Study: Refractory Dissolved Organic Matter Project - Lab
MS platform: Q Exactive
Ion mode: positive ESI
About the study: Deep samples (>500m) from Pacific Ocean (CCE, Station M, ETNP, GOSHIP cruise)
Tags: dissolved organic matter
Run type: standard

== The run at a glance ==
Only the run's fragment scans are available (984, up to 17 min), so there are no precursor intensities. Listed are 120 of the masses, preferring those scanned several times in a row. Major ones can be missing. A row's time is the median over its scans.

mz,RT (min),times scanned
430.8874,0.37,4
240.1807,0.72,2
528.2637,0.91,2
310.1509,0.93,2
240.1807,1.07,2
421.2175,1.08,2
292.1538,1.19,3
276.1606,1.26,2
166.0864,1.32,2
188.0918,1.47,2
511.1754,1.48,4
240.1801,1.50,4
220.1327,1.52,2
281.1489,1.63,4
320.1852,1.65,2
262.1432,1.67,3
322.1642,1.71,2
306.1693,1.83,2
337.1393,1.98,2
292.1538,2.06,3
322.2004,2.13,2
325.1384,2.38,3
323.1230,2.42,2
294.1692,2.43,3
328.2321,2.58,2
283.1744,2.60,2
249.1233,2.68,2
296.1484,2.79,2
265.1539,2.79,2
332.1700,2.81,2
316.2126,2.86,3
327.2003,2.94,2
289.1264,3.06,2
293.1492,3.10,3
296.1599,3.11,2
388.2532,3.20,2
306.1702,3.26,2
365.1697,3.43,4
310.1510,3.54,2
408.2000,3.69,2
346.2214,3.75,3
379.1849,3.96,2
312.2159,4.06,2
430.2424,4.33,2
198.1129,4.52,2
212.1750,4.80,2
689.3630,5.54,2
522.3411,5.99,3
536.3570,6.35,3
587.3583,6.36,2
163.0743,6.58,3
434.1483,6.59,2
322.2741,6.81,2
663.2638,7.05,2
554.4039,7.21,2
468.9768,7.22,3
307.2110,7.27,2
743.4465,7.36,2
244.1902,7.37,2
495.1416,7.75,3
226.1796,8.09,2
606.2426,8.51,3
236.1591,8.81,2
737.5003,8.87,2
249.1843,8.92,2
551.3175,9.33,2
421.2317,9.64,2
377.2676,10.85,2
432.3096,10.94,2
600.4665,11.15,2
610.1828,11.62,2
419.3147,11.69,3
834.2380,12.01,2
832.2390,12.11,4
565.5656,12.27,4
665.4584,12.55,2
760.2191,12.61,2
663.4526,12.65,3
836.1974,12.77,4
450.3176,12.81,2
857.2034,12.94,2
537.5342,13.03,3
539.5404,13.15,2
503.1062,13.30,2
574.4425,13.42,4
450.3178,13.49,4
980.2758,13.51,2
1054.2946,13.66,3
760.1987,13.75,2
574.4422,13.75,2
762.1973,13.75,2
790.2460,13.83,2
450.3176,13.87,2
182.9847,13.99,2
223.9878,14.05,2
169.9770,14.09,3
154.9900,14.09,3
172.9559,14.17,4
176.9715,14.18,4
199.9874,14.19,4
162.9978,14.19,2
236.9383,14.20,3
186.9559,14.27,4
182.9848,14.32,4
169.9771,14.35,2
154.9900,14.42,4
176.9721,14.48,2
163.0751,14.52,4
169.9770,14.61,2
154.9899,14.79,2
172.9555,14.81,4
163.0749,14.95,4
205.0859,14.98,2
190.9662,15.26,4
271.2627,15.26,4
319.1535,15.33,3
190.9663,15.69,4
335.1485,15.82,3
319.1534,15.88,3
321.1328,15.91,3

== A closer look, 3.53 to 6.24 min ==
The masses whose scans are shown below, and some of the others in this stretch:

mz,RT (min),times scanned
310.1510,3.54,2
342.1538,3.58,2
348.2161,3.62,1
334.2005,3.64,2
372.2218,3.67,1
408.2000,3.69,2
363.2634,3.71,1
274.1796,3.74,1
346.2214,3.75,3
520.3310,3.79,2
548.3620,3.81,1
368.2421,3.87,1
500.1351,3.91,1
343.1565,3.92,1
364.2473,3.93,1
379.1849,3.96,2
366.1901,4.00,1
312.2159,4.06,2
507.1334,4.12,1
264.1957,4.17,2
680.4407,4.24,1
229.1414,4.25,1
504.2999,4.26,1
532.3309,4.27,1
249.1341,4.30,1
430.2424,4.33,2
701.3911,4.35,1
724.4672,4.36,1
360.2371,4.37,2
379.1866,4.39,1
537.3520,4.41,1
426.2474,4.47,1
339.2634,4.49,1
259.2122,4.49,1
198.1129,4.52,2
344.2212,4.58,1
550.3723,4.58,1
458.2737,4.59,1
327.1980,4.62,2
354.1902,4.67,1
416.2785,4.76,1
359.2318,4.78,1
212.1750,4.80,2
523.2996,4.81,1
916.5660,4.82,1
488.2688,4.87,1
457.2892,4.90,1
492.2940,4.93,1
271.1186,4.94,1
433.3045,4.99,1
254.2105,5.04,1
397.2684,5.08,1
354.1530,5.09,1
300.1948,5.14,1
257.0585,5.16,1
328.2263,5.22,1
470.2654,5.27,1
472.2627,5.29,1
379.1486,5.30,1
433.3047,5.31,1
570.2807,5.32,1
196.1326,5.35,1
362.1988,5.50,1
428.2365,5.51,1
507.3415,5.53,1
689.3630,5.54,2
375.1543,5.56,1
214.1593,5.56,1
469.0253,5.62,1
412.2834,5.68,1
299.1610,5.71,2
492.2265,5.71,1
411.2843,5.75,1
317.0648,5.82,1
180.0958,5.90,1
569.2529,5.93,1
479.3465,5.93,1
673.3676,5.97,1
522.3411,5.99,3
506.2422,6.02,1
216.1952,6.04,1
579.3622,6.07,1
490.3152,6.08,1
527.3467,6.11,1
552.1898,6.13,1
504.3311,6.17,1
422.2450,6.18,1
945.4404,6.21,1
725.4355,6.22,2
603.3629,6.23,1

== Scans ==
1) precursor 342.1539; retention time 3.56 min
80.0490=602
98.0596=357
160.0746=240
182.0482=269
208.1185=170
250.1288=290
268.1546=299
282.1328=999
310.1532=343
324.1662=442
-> The ion is C16H24NO7+. Confidence 0.97.
Fragment ions: 80.0490: C5H6N+ | 98.0596: C5H8NO+ | 160.0746: C10H10NO+ loss of C6H14O6 | 282.1328: C14H20NO5+ loss of C2H4O2

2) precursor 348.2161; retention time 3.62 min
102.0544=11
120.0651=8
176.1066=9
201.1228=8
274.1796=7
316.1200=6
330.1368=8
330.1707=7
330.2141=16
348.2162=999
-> Best ion formula, uncertain: C20H30NO4+.

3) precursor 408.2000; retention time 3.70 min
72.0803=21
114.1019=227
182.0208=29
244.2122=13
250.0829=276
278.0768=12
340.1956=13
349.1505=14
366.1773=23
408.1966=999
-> Small ions: 114.1019 C5H12N3+, 72.0803 C4H10N+. Formula candidates: C16H31ClN5O5+ 0.09. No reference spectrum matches.

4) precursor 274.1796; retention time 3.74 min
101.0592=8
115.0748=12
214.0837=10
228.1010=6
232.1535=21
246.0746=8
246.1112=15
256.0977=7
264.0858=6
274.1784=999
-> Small ions: 115.0748 C6H11O2+, 101.0592 C5H9O2+. No confident formula. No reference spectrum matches.

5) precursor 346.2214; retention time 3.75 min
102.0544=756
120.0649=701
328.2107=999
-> C17H32NO6+; most likely C17H31NO6 as [M+H]+. No structure assigned. Confidence 0.96.
Fragment ions: 102.0544: C4H8NO2+ | 120.0649: C4H10NO3+ | 328.2107: C17H30NO5+ loss of H2O

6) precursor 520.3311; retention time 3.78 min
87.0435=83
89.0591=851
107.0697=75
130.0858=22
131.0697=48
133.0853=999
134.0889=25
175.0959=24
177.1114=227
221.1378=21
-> [M+NH4]+, C22H46O12, OCCOCCOCCOCCOCCOCCOCCOCCOCCOCCOCCO, undecaethylene glycol [level 2].
Fragment ions: 87.0435: C4H7O2+ | 89.0591: C4H9O2+ (*CCOCCO) | 131.0697: C6H11O3+ | 133.0853: C6H13O3+ (*CCOCCOCCO) | 175.0959: C8H15O4+ | 177.1114: C8H17O4+ (*CCOCCOCCOCCO) | 221.1378: C10H21O5+ (*CCOCCOCCOCCOCCO)

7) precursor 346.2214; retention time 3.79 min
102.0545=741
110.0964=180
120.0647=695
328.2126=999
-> C17H32NO6+; most likely C17H31NO6 as [M+H]+. No structure assigned. Confidence 0.96.
Fragment ions: 102.0545: C4H8NO2+ | 110.0964: C7H12N+ | 120.0647: C4H10NO3+

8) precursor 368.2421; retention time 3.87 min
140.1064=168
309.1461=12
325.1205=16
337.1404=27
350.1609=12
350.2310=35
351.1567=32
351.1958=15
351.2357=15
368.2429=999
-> The ion is C20H34NO5+. Confidence 0.95.
Fragment ions: 140.1064: C8H14NO+ | 350.2310: C20H32NO4+ loss of H2O | 368.2429: C20H34NO5+ (precursor)

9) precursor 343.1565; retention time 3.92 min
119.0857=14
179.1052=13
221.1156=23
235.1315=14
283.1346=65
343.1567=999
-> Best ion formula, uncertain: C17H27O5S+. Confidence 0.51.
Fragment ions: 119.0857: C9H11+ | 179.1052: C11H15O2+ loss of C6H12O3S | 221.1156: C13H17O3+ loss of C4H10O2S | 235.1315: C14H19O3+ loss of C3H8O2S | 283.1346: C15H23O3S+ loss of C2H4O2 | 343.1567: C17H27O5S+ (precursor)

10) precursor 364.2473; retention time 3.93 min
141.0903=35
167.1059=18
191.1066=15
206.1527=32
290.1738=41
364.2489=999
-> The ion is C21H34NO4+. Confidence 0.99.
Fragment ions: 141.0903: C8H13O2+ | 167.1059: C10H15O2+ loss of C11H19NO2 | 191.1066: C12H15O2+ loss of C9H19NO2 | 206.1527: C13H20NO+ loss of C8H14O3 | 290.1738: C17H24NO3+ loss of C4H10O | 364.2489: C21H34NO4+ (precursor)

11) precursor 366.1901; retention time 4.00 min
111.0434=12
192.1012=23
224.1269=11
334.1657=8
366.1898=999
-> Best ion formula, uncertain: C19H28NO6+. Confidence 0.63.
Structure candidates for C19H27NO6 [M+H]+, most likely first: CCOc1cc2c(cc1OCC)C(C(=O)O)N(C(=O)OC(C)(C)C)CC2, p=11% | COC(=O)CC1c2cc(OC)c(OC)cc2CCN1C(=O)CC(C)OC, p=4% | none of these, p=85%
Fragment ions: 111.0434: C6H7O2+ | 192.1012: C11H14NO2+ loss of C8H14O4 | 224.1269: C12H18NO3+ loss of C7H10O3 | 366.1898: C19H28NO6+ (precursor)

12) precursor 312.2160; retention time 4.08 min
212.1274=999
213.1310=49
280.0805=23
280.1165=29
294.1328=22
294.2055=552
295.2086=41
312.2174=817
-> Best ion formula, uncertain: C17H30NO4+. Confidence 0.86.
Fragment ions: 212.1274: C11H18NO3+ loss of C6H12O | 294.2055: C17H28NO3+ loss of H2O | 312.2174: C17H30NO4+ (precursor)

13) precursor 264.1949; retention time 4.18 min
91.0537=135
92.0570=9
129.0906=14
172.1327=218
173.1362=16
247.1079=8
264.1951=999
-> C16H26NO2+; most likely C16H26NO2 as [M]+. No structure assigned. Confidence 0.93.
Structure candidates, most likely first: COC(=O)CCCCC[N+](C)(C)Cc1ccccc1 as [M]+ (in silico), p=21% | methyl 6-[benzyl(ethyl)amino]hexanoate, CCN(CCCCCC(=O)OC)Cc1ccccc1 as [M+H]+, p=9% | none of these, p=70%
Fragment ions: 91.0537: C7H7+ loss of C9H19NO2 | 129.0906: C7H13O2+ loss of C9H13N | 172.1327: C9H18NO2+ loss of C7H8 | 264.1951: C16H26NO2+ (precursor)

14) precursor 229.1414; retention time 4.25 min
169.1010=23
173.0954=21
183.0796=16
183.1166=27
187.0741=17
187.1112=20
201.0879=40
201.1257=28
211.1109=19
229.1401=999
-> No confident formula. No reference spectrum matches.

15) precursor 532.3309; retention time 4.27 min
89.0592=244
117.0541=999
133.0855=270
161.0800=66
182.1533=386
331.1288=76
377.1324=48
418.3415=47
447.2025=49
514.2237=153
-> The ion is C23H50NO12+. Confidence 0.97. Likely class: Carboxylic acids and derivatives.
Fragment ions: 89.0592: C4H9O2+ | 117.0541: C5H9O3+ | 133.0855: C6H13O3+ | 161.0800: C7H13O4+ | 182.1533: C11H20NO+

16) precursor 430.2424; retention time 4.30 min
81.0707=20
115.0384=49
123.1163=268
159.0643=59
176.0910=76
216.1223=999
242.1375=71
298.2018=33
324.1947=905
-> Tentatively COC(=O)CCC(=O)OCCN1C(C)(C)CC(OC(=O)CCC(=O)OC)CC1(C)C (C21H35NO8, [M+H]+). Confidence 0.64. Likely class: Carboxylic acids and derivatives.
Structure candidates for C21H35NO8 [M+H]+, most likely first: COC(=O)CCC(=O)OCCN1C(C)(C)CC(OC(=O)CCC(=O)OC)CC1(C)C, p=64% | CC1(C)CC(OC(=O)CCCC(=O)O)CC(C)(C)N1CCOC(=O)CCCC(=O)O (in silico), p=3% | none of these, p=33%
Fragment ions: 115.0384: C5H7O3+ | 123.1163: C9H15+ | 159.0643: C7H11O4+ | 176.0910: C7H14NO4+ | 216.1223: C10H18NO4+ | 242.1375: C12H20NO4+ loss of C9H16O4

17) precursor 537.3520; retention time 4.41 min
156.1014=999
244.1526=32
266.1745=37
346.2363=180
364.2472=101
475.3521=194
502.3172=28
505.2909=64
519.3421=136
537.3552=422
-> Best ion formula, uncertain: C29H49N2O7+. Confidence 0.85.
Fragment ions: 156.1014: C8H14NO2+ | 346.2363: C21H32NO3+ loss of C8H17NO4 | 364.2472: C21H34NO4+ loss of C8H15NO3 | 475.3521: C28H47N2O4+ loss of CH2O3 | 519.3421: C29H47N2O6+ loss of H2O | 537.3552: C29H49N2O7+ (precursor)

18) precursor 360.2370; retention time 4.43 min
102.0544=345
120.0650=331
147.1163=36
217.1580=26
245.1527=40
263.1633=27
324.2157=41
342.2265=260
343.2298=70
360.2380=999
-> C18H34NO6+; most likely C18H33NO6 as [M+H]+. No structure assigned. Confidence 0.92.
Fragment ions: 102.0544: C4H8NO2+ | 120.0650: C4H10NO3+ | 147.1163: C11H15+ | 217.1580: C15H21O+ | 245.1527: C16H21O2+ | 263.1633: C16H23O3+ | 324.2157: C18H30NO4+ loss of 2 H2O | 342.2265: C18H32NO5+ loss of H2O | 360.2380: C18H34NO6+ (precursor)

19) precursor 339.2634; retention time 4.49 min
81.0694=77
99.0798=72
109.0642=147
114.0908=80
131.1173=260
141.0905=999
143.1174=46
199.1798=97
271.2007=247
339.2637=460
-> C19H35N2O3+; most likely C19H34N2O3 as [M+H]+. No structure assigned. Confidence 0.85.
Fragment ions: 81.0694: C6H9+ | 99.0798: C6H11O+ | 109.0642: C7H9O+ | 114.0908: C6H12NO+ | 131.1173: C6H15N2O+ | 141.0905: C8H13O2+ loss of C11H22N2O | 143.1174: C7H15N2O+ loss of C12H20O2 | 199.1798: C11H23N2O+ loss of C8H12O2 | 271.2007: C14H27N2O3+ loss of C5H8 | 339.2637: C19H35N2O3+ (precursor)

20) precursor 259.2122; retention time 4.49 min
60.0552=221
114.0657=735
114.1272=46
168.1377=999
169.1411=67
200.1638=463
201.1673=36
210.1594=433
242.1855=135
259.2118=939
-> C12H27N4O2+; most likely C12H26N4O2 as [M+H]+. No structure assigned. Confidence 0.84. Likely class: Carboxylic acids and derivatives.
Fragment ions: 114.0657: C4H8N3O+ loss of C8H19NO | 114.1272: C7H16N+ loss of C5H11N3O2 | 168.1377: C10H18NO+ loss of C2H9N3O | 200.1638: C11H22NO2+ loss of CH5N3 | 210.1594: C11H20N3O+ | 242.1855: C12H24N3O2+ loss of NH3 | 259.2118: C12H27N4O2+ (precursor)

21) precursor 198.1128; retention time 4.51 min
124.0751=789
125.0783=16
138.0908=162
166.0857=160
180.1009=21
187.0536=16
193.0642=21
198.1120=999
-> C10H16NO3+; most likely C10H15NO3 as [M+H]+. No structure assigned. Confidence 0.73.
Fragment ions: 124.0751: C7H10NO+ loss of C3H6O2 | 138.0908: C8H12NO+ loss of C2H4O2 | 166.0857: C9H12NO2+ loss of CH4O | 198.1120: C10H16NO3+ (precursor)

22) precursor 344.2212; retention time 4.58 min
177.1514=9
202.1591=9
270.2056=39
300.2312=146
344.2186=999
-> The ion is C21H30NO3+. Confidence 0.99.
Fragment ions: 202.1591: C14H20N+ loss of C7H10O3 | 300.2312: C20H30NO+ loss of CO2 | 344.2186: C21H30NO3+ (precursor)

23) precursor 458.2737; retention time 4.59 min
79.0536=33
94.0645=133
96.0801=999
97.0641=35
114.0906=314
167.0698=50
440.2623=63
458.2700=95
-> Level 4: C23H40NO8+.
Fragment ions: 94.0645: C6H8N+ | 96.0801: C6H10N+ | 114.0906: C6H12NO+ | 167.0698: C9H11O3+ | 440.2623: C23H38NO7+ loss of H2O | 458.2700: C23H40NO8+ (precursor)

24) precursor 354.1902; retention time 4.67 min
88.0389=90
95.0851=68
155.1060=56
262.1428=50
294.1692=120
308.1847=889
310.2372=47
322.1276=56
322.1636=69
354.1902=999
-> C18H28NO6+; most likely C18H27NO6 as [M+H]+. No structure assigned. Confidence 0.92. Likely class: Carboxylic acids and derivatives.
Fragment ions: 88.0389: C3H6NO2+ | 95.0851: C7H11+ | 155.1060: C9H15O2+ loss of C9H13NO4 | 262.1428: C15H20NO3+ loss of C3H8O3 | 294.1692: C16H24NO4+ loss of C2H4O2 | 308.1847: C17H26NO4+ loss of CH2O2 | 322.1636: C17H24NO5+ loss of CH4O | 354.1902: C18H28NO6+ (precursor)

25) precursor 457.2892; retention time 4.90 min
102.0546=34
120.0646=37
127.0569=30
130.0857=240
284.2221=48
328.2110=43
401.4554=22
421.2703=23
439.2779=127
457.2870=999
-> Best ion formula, uncertain: C23H41N2O7+. Confidence 0.61.
Fragment ions: 102.0546: C4H8NO2+ | 120.0646: C4H10NO3+ | 130.0857: C6H12NO2+ | 328.2110: C17H30NO5+ loss of C6H11NO2 | 439.2779: C23H39N2O6+ loss of H2O | 457.2870: C23H41N2O7+ (precursor)

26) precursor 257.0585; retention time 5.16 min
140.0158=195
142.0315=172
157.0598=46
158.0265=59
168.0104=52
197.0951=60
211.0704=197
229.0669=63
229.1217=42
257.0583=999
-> Formula candidates: C10H13N2O4S+ 0.85. If right, neutral C10H12N2O4S, [M+H]+. Under C10H13N2O4S+: peaks explained: 211.0704 C9H11N2O4+, 168.0104 C7H6NO2S+, 158.0265 C6H8NO2S+, 157.0598 C6H9N2O3+, 142.0315 C6H8NOS+, 140.0158 C6H6NOS+. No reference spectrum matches.

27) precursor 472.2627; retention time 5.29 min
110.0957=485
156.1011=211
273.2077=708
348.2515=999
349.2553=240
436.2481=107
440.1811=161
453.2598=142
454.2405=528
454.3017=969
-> Small ions: 156.1011 C8H14NO2+, 110.0957 C7H12N+. No confident formula. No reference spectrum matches.

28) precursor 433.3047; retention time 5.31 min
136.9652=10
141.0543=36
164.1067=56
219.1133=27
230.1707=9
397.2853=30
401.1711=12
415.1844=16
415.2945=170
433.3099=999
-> Precursor loses H2O to 415.2945. Formula candidates: C25H41N2O4+ 0.90. If right, neutral C25H40N2O4, [M+H]+. Under C25H41N2O4+: assigned ions: 415.2945 C25H39N2O3+, 164.1067 C10H14NO+, 141.0543 C7H9O3+. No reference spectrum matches.

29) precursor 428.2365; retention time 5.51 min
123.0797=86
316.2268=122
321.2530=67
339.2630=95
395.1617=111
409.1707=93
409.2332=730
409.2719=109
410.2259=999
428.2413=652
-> Precursor loses H2O to 410.2259. Small ions: 123.0797 C8H11O+. No confident formula. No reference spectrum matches.

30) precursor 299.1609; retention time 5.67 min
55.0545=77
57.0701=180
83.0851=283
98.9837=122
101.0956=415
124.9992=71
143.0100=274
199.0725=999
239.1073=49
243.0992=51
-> Level 3: C12H27O6P | [M+H]+ | Bis(2-butoxyethyl) hydrogen phosphate or isomer | CCCCOCCOP(=O)(O)OCCOCCCC.
Fragment ions: 55.0545: C4H7+ | 57.0701: C4H9+ | 83.0851: C6H11+ | 98.9837: H4O4P+ | 101.0956: C6H13O+ loss of C6H15O5P | 143.0100: C2H8O5P+ loss of C10H20O | 199.0725: C6H16O5P+ loss of C6H12O | 243.0992: C8H20O6P+ loss of C4H8

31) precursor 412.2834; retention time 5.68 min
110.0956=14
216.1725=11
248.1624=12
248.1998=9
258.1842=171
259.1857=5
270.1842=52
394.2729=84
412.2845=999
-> The ion is C26H38NO3+. Confidence 0.99.
Fragment ions: 110.0956: C7H12N+ | 248.1998: C16H26NO+ loss of C10H12O2 | 258.1842: C17H24NO+ loss of C9H14O2 | 270.1842: C18H24NO+ loss of C8H14O2 | 394.2729: C26H36NO2+ loss of H2O | 412.2845: C26H38NO3+ (precursor)

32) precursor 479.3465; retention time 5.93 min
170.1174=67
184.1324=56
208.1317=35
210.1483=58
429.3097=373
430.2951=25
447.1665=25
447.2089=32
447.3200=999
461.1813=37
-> C27H47N2O5+; most likely C27H46N2O5 as [M+H]+. No structure assigned. Confidence 0.93.
Fragment ions: 170.1174: C9H16NO2+ | 184.1324: C10H18NO2+ | 210.1483: C12H20NO2+ | 429.3097: C26H41N2O3+ | 447.3200: C26H43N2O4+ loss of CH4O

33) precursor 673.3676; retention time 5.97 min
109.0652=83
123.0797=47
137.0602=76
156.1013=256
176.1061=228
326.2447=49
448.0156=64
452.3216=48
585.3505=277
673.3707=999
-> Small ions: 156.1013 C8H14NO2+, 123.0797 C8H11O+. No confident formula. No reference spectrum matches.

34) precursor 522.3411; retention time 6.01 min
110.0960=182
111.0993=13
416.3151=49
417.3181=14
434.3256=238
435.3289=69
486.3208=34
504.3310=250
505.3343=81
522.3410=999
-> Best ion formula, uncertain: C29H48NO7+. Confidence 0.70.
Fragment ions: 110.0960: C7H12N+ | 416.3151: C26H42NO3+ loss of C3H6O4 | 434.3256: C26H44NO4+ loss of C3H4O3 | 486.3208: C29H44NO5+ loss of 2 H2O | 504.3310: C29H46NO6+ loss of H2O | 522.3410: C29H48NO7+ (precursor)

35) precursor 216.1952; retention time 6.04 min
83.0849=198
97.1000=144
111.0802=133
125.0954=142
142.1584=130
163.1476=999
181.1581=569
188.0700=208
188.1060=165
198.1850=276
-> The ion is C12H26NO2+. Confidence 1.00.
Fragment ions: 83.0849: C6H11+ loss of C6H15NO2 | 97.1000: C7H13+ loss of C5H13NO2 | 111.0802: C7H11O+ | 142.1584: C9H20N+ loss of C3H6O2 | 163.1476: C12H19+ loss of 2 H2O + NH3 | 181.1581: C12H21O+ loss of H2O + NH3 | 198.1850: C12H24NO+ loss of H2O

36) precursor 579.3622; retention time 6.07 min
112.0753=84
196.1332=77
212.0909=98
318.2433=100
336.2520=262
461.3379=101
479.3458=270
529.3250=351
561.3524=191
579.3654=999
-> Small ions: 112.0753 C6H10NO+. No confident formula. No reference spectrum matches.

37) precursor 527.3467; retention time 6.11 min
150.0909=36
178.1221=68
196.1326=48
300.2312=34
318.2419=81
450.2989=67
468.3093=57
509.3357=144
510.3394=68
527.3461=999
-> The ion is C31H47N2O5+. Confidence 0.99.
Fragment ions: 150.0909: C9H12NO+ | 178.1221: C11H16NO+ | 196.1326: C11H18NO2+ | 300.2312: C20H30NO+ | 318.2419: C20H32NO2+ | 450.2989: C29H40NO3+ loss of C2H7NO2 | 468.3093: C29H42NO4+ loss of C2H5NO | 509.3357: C31H45N2O4+ loss of H2O | 527.3461: C31H47N2O5+ (precursor)

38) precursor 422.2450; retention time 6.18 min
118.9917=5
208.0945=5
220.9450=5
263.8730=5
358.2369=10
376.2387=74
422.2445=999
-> Precursor loses CH2O2 to 376.2387. Formula candidates: C23H37NO4P+ 0.09. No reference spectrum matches.

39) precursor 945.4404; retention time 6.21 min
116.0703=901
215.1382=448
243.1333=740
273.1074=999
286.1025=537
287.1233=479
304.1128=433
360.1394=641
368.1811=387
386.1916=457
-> Small ions: 116.0703 C5H10NO2+. No confident formula. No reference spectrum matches.

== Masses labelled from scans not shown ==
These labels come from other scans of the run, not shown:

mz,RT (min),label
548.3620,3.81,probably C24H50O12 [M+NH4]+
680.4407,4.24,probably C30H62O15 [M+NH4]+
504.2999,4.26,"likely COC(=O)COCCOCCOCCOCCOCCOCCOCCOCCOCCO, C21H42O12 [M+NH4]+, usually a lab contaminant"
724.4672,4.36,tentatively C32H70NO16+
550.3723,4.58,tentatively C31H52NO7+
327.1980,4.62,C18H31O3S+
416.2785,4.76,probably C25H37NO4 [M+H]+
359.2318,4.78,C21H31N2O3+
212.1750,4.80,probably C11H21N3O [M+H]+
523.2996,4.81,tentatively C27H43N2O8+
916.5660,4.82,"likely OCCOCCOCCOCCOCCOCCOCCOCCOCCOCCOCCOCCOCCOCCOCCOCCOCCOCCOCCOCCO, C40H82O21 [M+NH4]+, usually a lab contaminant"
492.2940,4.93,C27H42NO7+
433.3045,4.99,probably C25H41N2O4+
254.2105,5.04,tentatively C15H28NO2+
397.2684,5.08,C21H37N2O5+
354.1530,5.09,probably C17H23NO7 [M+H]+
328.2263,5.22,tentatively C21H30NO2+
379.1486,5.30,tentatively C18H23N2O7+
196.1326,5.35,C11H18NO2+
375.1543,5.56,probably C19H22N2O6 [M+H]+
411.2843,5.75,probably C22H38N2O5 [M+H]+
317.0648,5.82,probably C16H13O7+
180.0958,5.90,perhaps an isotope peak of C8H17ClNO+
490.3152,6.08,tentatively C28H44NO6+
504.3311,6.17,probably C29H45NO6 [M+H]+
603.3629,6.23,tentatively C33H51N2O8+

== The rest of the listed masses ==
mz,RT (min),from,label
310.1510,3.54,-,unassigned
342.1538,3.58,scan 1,C16H24NO7+
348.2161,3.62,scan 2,tentatively C20H30NO4+
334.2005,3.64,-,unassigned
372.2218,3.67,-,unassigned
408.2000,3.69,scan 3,unassigned
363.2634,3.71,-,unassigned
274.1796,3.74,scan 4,unassigned
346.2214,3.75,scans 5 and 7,probably C17H31NO6 [M+H]+
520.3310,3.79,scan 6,"putatively undecaethylene glycol, C22H46O12 [M+NH4]+, usually a lab contaminant"
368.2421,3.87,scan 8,C20H34NO5+
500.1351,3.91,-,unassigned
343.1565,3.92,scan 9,tentatively C17H27O5S+
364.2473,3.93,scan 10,C21H34NO4+
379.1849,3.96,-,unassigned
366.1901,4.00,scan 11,tentatively C19H28NO6+
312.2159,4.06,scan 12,tentatively C17H30NO4+
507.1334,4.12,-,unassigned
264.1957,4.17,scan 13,probably C16H26NO2 [M]+
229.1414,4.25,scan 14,unassigned
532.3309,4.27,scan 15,C23H50NO12+
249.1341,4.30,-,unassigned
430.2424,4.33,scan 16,"tentatively COC(=O)CCC(=O)OCCN1C(C)(C)CC(OC(=O)CCC(=O)OC)CC1(C)C, C21H35NO8 [M+H]+, usually a lab contaminant"
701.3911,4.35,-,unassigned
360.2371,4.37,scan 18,probably C18H33NO6 [M+H]+
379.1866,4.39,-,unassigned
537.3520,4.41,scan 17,tentatively C29H49N2O7+
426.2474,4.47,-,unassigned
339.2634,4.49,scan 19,probably C19H34N2O3 [M+H]+
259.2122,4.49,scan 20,probably C12H26N4O2 [M+H]+
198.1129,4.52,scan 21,probably C10H15NO3 [M+H]+
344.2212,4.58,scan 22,C21H30NO3+
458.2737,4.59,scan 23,C23H40NO8+
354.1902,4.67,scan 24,probably C18H27NO6 [M+H]+
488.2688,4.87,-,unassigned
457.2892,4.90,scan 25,tentatively C23H41N2O7+
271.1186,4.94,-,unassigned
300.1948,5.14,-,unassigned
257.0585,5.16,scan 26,unassigned
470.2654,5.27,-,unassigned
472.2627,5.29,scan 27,unassigned
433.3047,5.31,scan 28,unassigned
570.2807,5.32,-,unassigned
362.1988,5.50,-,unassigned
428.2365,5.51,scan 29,unassigned
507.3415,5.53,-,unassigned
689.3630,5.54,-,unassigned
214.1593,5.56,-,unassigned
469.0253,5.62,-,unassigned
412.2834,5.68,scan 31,C26H38NO3+
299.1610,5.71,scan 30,"tentatively Bis(2-butoxyethyl) hydrogen phosphate or an isomer, C12H27O6P [M+H]+, usually a lab contaminant"
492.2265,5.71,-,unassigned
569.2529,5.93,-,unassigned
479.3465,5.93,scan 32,probably C27H46N2O5 [M+H]+
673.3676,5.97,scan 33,unassigned
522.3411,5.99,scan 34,tentatively C29H48NO7+
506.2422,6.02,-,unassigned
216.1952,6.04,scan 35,C12H26NO2+
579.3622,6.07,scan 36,unassigned
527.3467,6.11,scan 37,C31H47N2O5+
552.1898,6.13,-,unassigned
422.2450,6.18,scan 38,unassigned
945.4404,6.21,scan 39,unassigned
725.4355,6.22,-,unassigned